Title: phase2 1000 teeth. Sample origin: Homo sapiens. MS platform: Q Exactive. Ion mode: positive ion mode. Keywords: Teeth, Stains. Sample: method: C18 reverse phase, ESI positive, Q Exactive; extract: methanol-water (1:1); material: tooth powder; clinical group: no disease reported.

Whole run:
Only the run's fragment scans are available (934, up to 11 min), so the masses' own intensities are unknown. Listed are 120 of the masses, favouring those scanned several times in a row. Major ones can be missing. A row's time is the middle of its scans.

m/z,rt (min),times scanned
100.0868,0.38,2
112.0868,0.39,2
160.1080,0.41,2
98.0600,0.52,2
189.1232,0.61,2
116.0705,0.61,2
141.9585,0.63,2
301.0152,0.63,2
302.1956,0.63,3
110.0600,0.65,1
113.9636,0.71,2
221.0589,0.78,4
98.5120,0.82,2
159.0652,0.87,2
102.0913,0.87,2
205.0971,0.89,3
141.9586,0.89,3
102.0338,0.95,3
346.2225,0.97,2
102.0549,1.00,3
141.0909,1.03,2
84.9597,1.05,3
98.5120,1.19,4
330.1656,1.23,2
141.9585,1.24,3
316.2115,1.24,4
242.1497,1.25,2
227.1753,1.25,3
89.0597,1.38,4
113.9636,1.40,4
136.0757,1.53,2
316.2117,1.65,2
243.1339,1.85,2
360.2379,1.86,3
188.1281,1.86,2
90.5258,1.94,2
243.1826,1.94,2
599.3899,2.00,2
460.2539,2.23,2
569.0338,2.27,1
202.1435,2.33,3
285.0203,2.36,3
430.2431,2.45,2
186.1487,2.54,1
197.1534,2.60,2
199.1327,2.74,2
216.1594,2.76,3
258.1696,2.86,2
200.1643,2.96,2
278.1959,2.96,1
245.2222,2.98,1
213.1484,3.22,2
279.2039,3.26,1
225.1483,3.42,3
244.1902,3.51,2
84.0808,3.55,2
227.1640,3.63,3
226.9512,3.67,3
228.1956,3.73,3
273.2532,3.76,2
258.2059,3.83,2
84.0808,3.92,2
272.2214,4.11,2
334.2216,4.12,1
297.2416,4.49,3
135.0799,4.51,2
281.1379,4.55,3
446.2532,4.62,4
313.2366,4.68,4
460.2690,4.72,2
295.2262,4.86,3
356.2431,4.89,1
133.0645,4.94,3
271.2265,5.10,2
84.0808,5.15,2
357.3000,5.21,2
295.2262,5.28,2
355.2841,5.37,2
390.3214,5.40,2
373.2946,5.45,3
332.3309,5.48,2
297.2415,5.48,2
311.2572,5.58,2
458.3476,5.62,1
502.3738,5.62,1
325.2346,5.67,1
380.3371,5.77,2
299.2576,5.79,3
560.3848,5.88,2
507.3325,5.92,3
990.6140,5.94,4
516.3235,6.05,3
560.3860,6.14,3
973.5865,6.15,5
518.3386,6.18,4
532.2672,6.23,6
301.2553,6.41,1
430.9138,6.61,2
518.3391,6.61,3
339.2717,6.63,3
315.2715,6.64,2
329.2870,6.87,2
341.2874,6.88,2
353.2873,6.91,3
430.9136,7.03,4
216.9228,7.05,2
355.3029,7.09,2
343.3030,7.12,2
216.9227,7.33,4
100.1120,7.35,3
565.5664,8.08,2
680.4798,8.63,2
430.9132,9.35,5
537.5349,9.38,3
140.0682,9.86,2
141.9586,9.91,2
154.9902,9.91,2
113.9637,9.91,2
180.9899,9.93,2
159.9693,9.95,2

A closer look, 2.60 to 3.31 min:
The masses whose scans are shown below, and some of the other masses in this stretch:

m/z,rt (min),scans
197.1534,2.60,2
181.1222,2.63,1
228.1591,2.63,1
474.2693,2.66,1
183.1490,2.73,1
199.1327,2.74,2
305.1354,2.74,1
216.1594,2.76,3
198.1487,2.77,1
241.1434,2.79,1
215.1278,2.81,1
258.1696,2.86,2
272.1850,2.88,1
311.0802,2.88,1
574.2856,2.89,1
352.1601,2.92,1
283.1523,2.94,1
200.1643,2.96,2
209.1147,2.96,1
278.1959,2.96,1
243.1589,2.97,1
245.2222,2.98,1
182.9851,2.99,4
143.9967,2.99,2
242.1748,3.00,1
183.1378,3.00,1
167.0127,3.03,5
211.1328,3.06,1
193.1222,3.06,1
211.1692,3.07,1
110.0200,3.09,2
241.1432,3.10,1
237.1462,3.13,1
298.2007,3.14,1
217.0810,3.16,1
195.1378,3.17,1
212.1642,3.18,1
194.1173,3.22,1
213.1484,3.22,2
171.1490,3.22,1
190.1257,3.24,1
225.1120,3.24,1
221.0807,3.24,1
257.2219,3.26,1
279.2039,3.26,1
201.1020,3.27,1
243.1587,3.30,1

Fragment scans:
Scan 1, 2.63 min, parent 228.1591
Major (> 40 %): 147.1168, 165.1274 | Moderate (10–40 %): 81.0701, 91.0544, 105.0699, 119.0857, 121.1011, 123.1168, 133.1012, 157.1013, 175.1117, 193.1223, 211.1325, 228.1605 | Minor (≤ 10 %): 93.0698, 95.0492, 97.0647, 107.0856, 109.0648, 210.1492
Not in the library, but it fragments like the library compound (NC(CCCCCC(=O)O)CCCCC(=O)O) offset by -18.0106 = -H2O. 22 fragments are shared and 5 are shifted. That gives C12H22NO3+. Probably water lost: an anhydro form, or an in-source dehydration ion of the same compound; the site is not known. The scaffold is a hypothesis.
Fragment ions:
81.0701 C6H9+
91.0544 C7H7+
93.0698 C7H9+
95.0492 C6H7O+
97.0647 C6H9O+
105.0699 C8H9+
107.0856 C8H11+
109.0648 C7H9O+
119.0857 C9H11+
121.1011 C9H13+
123.1168 C9H15+
133.1012 C10H13+
147.1168 C11H15+
157.1013 C12H13+
165.1274 C11H17O+ loss of CH5NO2
175.1117 C12H15O+ loss of 2 H2O + NH3
193.1223 C12H17O2+ loss of H2O + NH3
211.1325 C12H19O3+ loss of NH3
228.1605 C12H22NO3+ precursor

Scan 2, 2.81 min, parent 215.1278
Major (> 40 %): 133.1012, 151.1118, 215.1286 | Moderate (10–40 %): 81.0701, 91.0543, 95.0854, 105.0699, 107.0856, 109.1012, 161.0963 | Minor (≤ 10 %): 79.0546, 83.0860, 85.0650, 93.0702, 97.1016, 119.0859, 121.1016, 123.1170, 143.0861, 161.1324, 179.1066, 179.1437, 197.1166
Tentatively the lipid FA 11:2;O2 (C11H18O4, [M+H]+). (p = 0.60).
Fragment ions:
79.0546 C6H7+
81.0701 C6H9+
83.0860 C6H11+
85.0650 C5H9O+
91.0543 C7H7+
93.0702 C7H9+
95.0854 C7H11+
97.1016 C7H13+
105.0699 C8H9+
107.0856 C8H11+
109.1012 C8H13+
119.0859 C9H11+
121.1016 C9H13+ loss of C2H6O4
123.1170 C9H15+ loss of C2H4O4
133.1012 C10H13+
143.0861 C11H11+
151.1118 C10H15O+ loss of CH2O2 + H2O
161.0963 C11H13O+ loss of 3 H2O
179.1066 C11H15O2+ loss of 2 H2O
197.1166 C11H17O3+ loss of H2O
215.1286 C11H19O4+ precursor

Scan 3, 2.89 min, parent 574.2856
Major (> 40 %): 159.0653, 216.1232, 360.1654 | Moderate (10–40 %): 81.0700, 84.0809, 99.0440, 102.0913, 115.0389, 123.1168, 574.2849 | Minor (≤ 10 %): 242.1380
Best ion formula, uncertain: C27H44NO12+. (p = 0.78).
Fragment ions:
81.0700 C6H9+
84.0809 C5H10N+
99.0440 C5H7O2+
102.0913 C5H12NO+
115.0389 C5H7O3+
123.1168 C9H15+
159.0653 C7H11O4+
216.1232 C10H18NO4+
242.1380 C12H20NO4+
360.1654 C16H26NO8+
574.2849 C27H44NO12+ precursor

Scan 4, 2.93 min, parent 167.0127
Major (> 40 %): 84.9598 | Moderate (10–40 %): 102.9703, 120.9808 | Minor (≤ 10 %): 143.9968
Likely inorganic or metal-containing ion. (p = 0.80)

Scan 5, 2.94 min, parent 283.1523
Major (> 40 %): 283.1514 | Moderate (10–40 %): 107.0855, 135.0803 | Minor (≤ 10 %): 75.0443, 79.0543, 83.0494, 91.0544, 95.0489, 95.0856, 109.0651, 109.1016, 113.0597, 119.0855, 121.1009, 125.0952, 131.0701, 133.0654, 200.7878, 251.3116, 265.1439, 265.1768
Ion C13H24NaO5+, likely [M+Na]+ of C13H24O5; structure open. Another ion of the same compound would help confirm this. (p = 0.77).
Fragment ions:
75.0443 C3H7O2+
79.0543 C6H7+
83.0494 C5H7O+
91.0544 C7H7+
95.0489 C6H7O+
95.0856 C7H11+
107.0855 C8H11+
109.0651 C7H9O+
109.1016 C8H13+
113.0597 C6H9O2+
119.0855 C9H11+
121.1009 C9H13+
125.0952 C8H13O+
131.0701 C6H11O3+
133.0654 C9H9O+
135.0803 C9H11O+
283.1514 C13H24NaO5+ precursor

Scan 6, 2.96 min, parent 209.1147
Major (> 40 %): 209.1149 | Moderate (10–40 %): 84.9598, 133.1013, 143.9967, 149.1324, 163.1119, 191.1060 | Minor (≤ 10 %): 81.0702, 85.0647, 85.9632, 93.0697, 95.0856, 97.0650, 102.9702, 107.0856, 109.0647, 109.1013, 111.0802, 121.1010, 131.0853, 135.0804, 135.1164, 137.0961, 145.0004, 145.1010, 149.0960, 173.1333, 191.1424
Best ion formula, uncertain: C10H18NaO3+.

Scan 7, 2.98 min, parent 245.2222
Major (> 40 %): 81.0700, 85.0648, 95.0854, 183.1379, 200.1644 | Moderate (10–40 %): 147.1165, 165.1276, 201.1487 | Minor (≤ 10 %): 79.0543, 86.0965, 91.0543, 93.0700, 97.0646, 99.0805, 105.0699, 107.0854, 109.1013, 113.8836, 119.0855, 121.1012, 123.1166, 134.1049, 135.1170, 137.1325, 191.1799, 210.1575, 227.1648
Ranked ion formulas (unconfirmed): C13H29N2O2+ 0.09. Precursor loses C2H7N to 200.1644. Low-mass fragments fit 123.1166 C9H15+, 109.1013 C8H13+, 99.0805 C6H11O+, 95.0854 C7H11+, 86.0965 C5H12N+, 85.0648 C5H9O+, 81.0700 C6H9+.

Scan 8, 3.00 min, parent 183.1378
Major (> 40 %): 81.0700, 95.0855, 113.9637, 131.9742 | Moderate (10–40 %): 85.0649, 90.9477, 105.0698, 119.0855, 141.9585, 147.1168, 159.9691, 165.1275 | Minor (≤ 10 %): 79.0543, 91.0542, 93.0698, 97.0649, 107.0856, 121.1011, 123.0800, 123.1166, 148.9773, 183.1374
Ion C11H19O2+, likely [M+H]+ of C11H18O2; structure open. Some main peaks are unassigned, so the spectrum may be mixed.

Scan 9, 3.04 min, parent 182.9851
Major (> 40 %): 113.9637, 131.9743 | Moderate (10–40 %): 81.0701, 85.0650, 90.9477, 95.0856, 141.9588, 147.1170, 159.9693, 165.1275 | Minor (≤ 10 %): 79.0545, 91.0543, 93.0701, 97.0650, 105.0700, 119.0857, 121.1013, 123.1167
Likely inorganic or metal-containing ion. A better scan would help confirm this. (p = 0.78)

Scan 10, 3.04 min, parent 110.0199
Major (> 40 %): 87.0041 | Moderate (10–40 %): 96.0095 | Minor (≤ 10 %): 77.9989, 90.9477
Likely inorganic or metal-containing ion. (p = 0.92)

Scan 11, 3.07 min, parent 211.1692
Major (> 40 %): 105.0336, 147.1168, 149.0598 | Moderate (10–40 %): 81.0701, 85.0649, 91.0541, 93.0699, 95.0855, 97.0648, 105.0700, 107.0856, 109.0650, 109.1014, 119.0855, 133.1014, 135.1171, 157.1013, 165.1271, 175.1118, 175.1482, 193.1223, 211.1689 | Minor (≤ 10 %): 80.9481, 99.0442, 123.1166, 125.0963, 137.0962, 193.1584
Ion C13H23O2+, likely [M+H]+ of C13H22O2; structure open. (p = 0.84).
Fragment ions:
81.0701 C6H9+
85.0649 C5H9O+
91.0541 C7H7+
93.0699 C7H9+
95.0855 C7H11+
97.0648 C6H9O+
99.0442 C5H7O2+
105.0700 C8H9+
107.0856 C8H11+
109.0650 C7H9O+
109.1014 C8H13+
123.1166 C9H15+ loss of C4H8O2
125.0963 C8H13O+ loss of C5H10O
133.1014 C10H13+
135.1171 C10H15+ loss of C3H8O2
137.0962 C9H13O+ loss of C4H10O
147.1168 C11H15+
165.1271 C11H17O+ loss of C2H6O
175.1482 C13H19+ loss of 2 H2O
193.1584 C13H21O+ loss of H2O
211.1689 C13H23O2+ precursor

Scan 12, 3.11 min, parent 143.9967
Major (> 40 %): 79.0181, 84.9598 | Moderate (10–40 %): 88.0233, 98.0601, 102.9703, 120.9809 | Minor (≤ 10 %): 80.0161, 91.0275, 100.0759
Probably not a sample metabolite as such: calcium adduct ion, CaC3H6NO3+. (p = 0.58)

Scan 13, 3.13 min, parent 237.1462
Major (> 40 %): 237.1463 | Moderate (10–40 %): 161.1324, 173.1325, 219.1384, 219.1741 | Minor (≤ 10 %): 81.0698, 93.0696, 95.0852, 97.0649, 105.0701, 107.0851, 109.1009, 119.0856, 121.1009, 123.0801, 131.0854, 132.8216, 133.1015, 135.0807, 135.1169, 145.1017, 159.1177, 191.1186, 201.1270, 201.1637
Ion C12H22NaO3+, likely [M+Na]+ of C12H22O3; structure open. Another ion of the same compound would help confirm this. (p = 0.79).
Fragment ions:
81.0698 C6H9+
93.0696 C7H9+
95.0852 C7H11+
97.0649 C6H9O+
105.0701 C8H9+
107.0851 C8H11+
109.1009 C8H13+
119.0856 C9H11+
121.1009 C9H13+
123.0801 C8H11O+
131.0854 C10H11+
133.1015 C10H13+
135.0807 C9H11O+
135.1169 C10H15+
145.1017 C11H13+
159.1177 C12H15+
161.1324 C12H17+
237.1463 C12H22NaO3+ precursor

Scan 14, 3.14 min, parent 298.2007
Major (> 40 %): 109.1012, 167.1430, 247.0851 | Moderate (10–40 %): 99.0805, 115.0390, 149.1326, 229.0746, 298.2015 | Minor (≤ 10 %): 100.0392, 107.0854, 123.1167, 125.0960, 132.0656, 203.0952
Best ion formula, uncertain: C16H28NO4+. (p = 0.85).
Fragment ions:
99.0805 C6H11O+
100.0392 C4H6NO2+
107.0854 C8H11+
109.1012 C8H13+
115.0390 C5H7O3+
123.1167 C9H15+
125.0960 C8H13O+
132.0656 C5H10NO3+
149.1326 C11H17+
167.1430 C11H19O+
298.2015 C16H28NO4+ precursor

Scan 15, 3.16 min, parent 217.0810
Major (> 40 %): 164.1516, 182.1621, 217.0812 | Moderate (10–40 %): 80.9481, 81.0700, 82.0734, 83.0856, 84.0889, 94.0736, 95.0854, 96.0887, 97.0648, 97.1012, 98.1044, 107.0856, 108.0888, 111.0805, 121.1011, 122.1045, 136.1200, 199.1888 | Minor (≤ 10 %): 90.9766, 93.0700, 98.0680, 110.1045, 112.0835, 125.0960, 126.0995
Unassigned.

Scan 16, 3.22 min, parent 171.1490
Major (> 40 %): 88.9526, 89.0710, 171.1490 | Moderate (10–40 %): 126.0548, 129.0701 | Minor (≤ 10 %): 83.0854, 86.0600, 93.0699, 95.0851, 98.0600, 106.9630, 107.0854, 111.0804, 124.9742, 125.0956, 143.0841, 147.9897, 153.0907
Ion C9H19N2O+, likely [M+H]+ of C9H18N2O; structure open.

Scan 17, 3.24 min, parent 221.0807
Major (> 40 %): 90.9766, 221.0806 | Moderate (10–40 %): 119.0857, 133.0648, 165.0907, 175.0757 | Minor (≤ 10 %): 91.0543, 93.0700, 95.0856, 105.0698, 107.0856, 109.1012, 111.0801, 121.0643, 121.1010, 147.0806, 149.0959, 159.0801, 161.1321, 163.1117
Ion C12H13O4+, likely [M+H]+ of C12H12O4; structure open. (p = 0.81).
Fragment ions:
91.0543 C7H7+
93.0700 C7H9+
105.0698 C8H9+
107.0856 C8H11+
119.0857 C9H11+
121.0643 C8H9O+
121.1010 C9H13+ loss of C3O4
133.0648 C9H9O+ loss of C3H4O3
147.0806 C10H11O+ loss of C2H2O3
149.0959 C10H13O+ loss of C2O3
159.0801 C11H11O+ loss of CH2O3
165.0907 C10H13O2+ loss of C2O2
175.0757 C11H11O2+ loss of CH2O2
221.0806 C12H13O4+ precursor

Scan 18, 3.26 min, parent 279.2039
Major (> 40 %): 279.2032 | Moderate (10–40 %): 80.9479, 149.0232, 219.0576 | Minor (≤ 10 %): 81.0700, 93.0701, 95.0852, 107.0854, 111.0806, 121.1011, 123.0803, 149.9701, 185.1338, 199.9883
Ion formula C14H28N2NaO2+; adduct and structure open. Another ion of the same compound would help confirm this.

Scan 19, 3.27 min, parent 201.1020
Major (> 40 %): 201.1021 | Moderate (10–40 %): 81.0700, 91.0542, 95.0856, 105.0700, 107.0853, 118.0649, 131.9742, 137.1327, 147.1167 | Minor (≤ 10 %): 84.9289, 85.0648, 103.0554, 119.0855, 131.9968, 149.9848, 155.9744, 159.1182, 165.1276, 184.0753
Ion formula C12H13N2O+; adduct and structure open.

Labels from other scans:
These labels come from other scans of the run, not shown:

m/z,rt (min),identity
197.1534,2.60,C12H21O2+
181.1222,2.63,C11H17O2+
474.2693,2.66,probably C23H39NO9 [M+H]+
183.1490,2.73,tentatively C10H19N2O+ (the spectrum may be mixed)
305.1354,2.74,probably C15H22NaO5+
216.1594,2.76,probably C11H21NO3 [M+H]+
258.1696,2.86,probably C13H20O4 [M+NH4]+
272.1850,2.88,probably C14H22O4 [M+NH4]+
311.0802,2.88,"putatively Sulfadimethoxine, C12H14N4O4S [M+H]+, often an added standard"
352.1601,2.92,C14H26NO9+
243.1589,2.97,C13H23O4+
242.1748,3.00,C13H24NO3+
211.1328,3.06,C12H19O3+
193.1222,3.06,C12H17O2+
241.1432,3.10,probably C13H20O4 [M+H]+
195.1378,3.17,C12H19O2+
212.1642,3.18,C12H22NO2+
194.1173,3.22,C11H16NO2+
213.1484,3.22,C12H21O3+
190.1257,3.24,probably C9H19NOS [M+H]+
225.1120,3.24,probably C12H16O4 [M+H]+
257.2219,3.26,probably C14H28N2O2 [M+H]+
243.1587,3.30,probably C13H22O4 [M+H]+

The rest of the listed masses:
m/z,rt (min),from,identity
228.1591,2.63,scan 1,C12H22NO3+
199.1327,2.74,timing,probably [M+H-NH3]+ of the molecule that gives 216.1594 (C11H21NO3)
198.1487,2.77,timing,probably [M+H-H2O]+ of the molecule that gives 216.1594 (C11H21NO3)
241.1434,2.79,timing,probably [M+H]+ of the molecule that gives 258.1696 (C13H20O4)
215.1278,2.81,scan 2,"tentatively FA 11:2;O2, C11H18O4 [M+H]+"
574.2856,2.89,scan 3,tentatively C27H44NO12+
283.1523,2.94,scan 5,probably C13H24O5 [M+Na]+
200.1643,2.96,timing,probably [M+NH4]+ of the molecule that gives 183.1378 (C11H18O2)
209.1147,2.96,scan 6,tentatively C10H18NaO3+
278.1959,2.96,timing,probably [M+NH4]+ of the molecule that gives 283.1523 (C13H24O5)
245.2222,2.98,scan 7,unknown
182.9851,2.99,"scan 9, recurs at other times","probably an inorganic or metal-containing ion (perhaps background, or a peak's tail)"
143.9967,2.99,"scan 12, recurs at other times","probably a calcium adduct ion (perhaps background, or a peak's tail)"
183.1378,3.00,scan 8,probably C11H18O2 [M+H]+ (the spectrum may be mixed)
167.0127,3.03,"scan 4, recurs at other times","probably an inorganic or metal-containing ion (perhaps background, or a peak's tail)"
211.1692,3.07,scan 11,probably C13H22O2 [M+H]+
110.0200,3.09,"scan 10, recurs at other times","probably an inorganic or metal-containing ion (perhaps background, or a peak's tail)"
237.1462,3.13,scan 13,probably C12H22O3 [M+Na]+
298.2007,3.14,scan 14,tentatively C16H28NO4+
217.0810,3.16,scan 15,unknown
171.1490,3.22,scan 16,probably C9H18N2O [M+H]+
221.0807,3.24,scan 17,probably C12H12O4 [M+H]+
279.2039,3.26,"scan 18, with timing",probably [M+Na]+ of the molecule that gives 257.2219 (C14H28N2O2)
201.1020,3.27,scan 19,probably C12H13N2O+

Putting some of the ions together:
- At 2.76 min, 3 masses probably come from one molecule, C11H21NO3: 216.1594 [M+H]+, 198.1487 [M+H-H2O]+ and 199.1327 [M+H-NH3]+.
- At 2.86 min, 2 masses probably come from one molecule, C13H20O4: 258.1696 [M+NH4]+ and 241.1434 [M+H]+.
- At 2.94 min, 2 masses probably come from one molecule, C13H24O5: 283.1523 [M+Na]+ and 278.1959 [M+NH4]+.
- At 3.00 min, 2 masses probably come from one molecule, C11H18O2: 183.1378 [M+H]+ and 200.1643 [M+NH4]+.
- At 3.26 min, 2 masses probably come from one molecule, C14H28N2O2: 257.2219 [M+H]+ and 279.2039 [M+Na]+.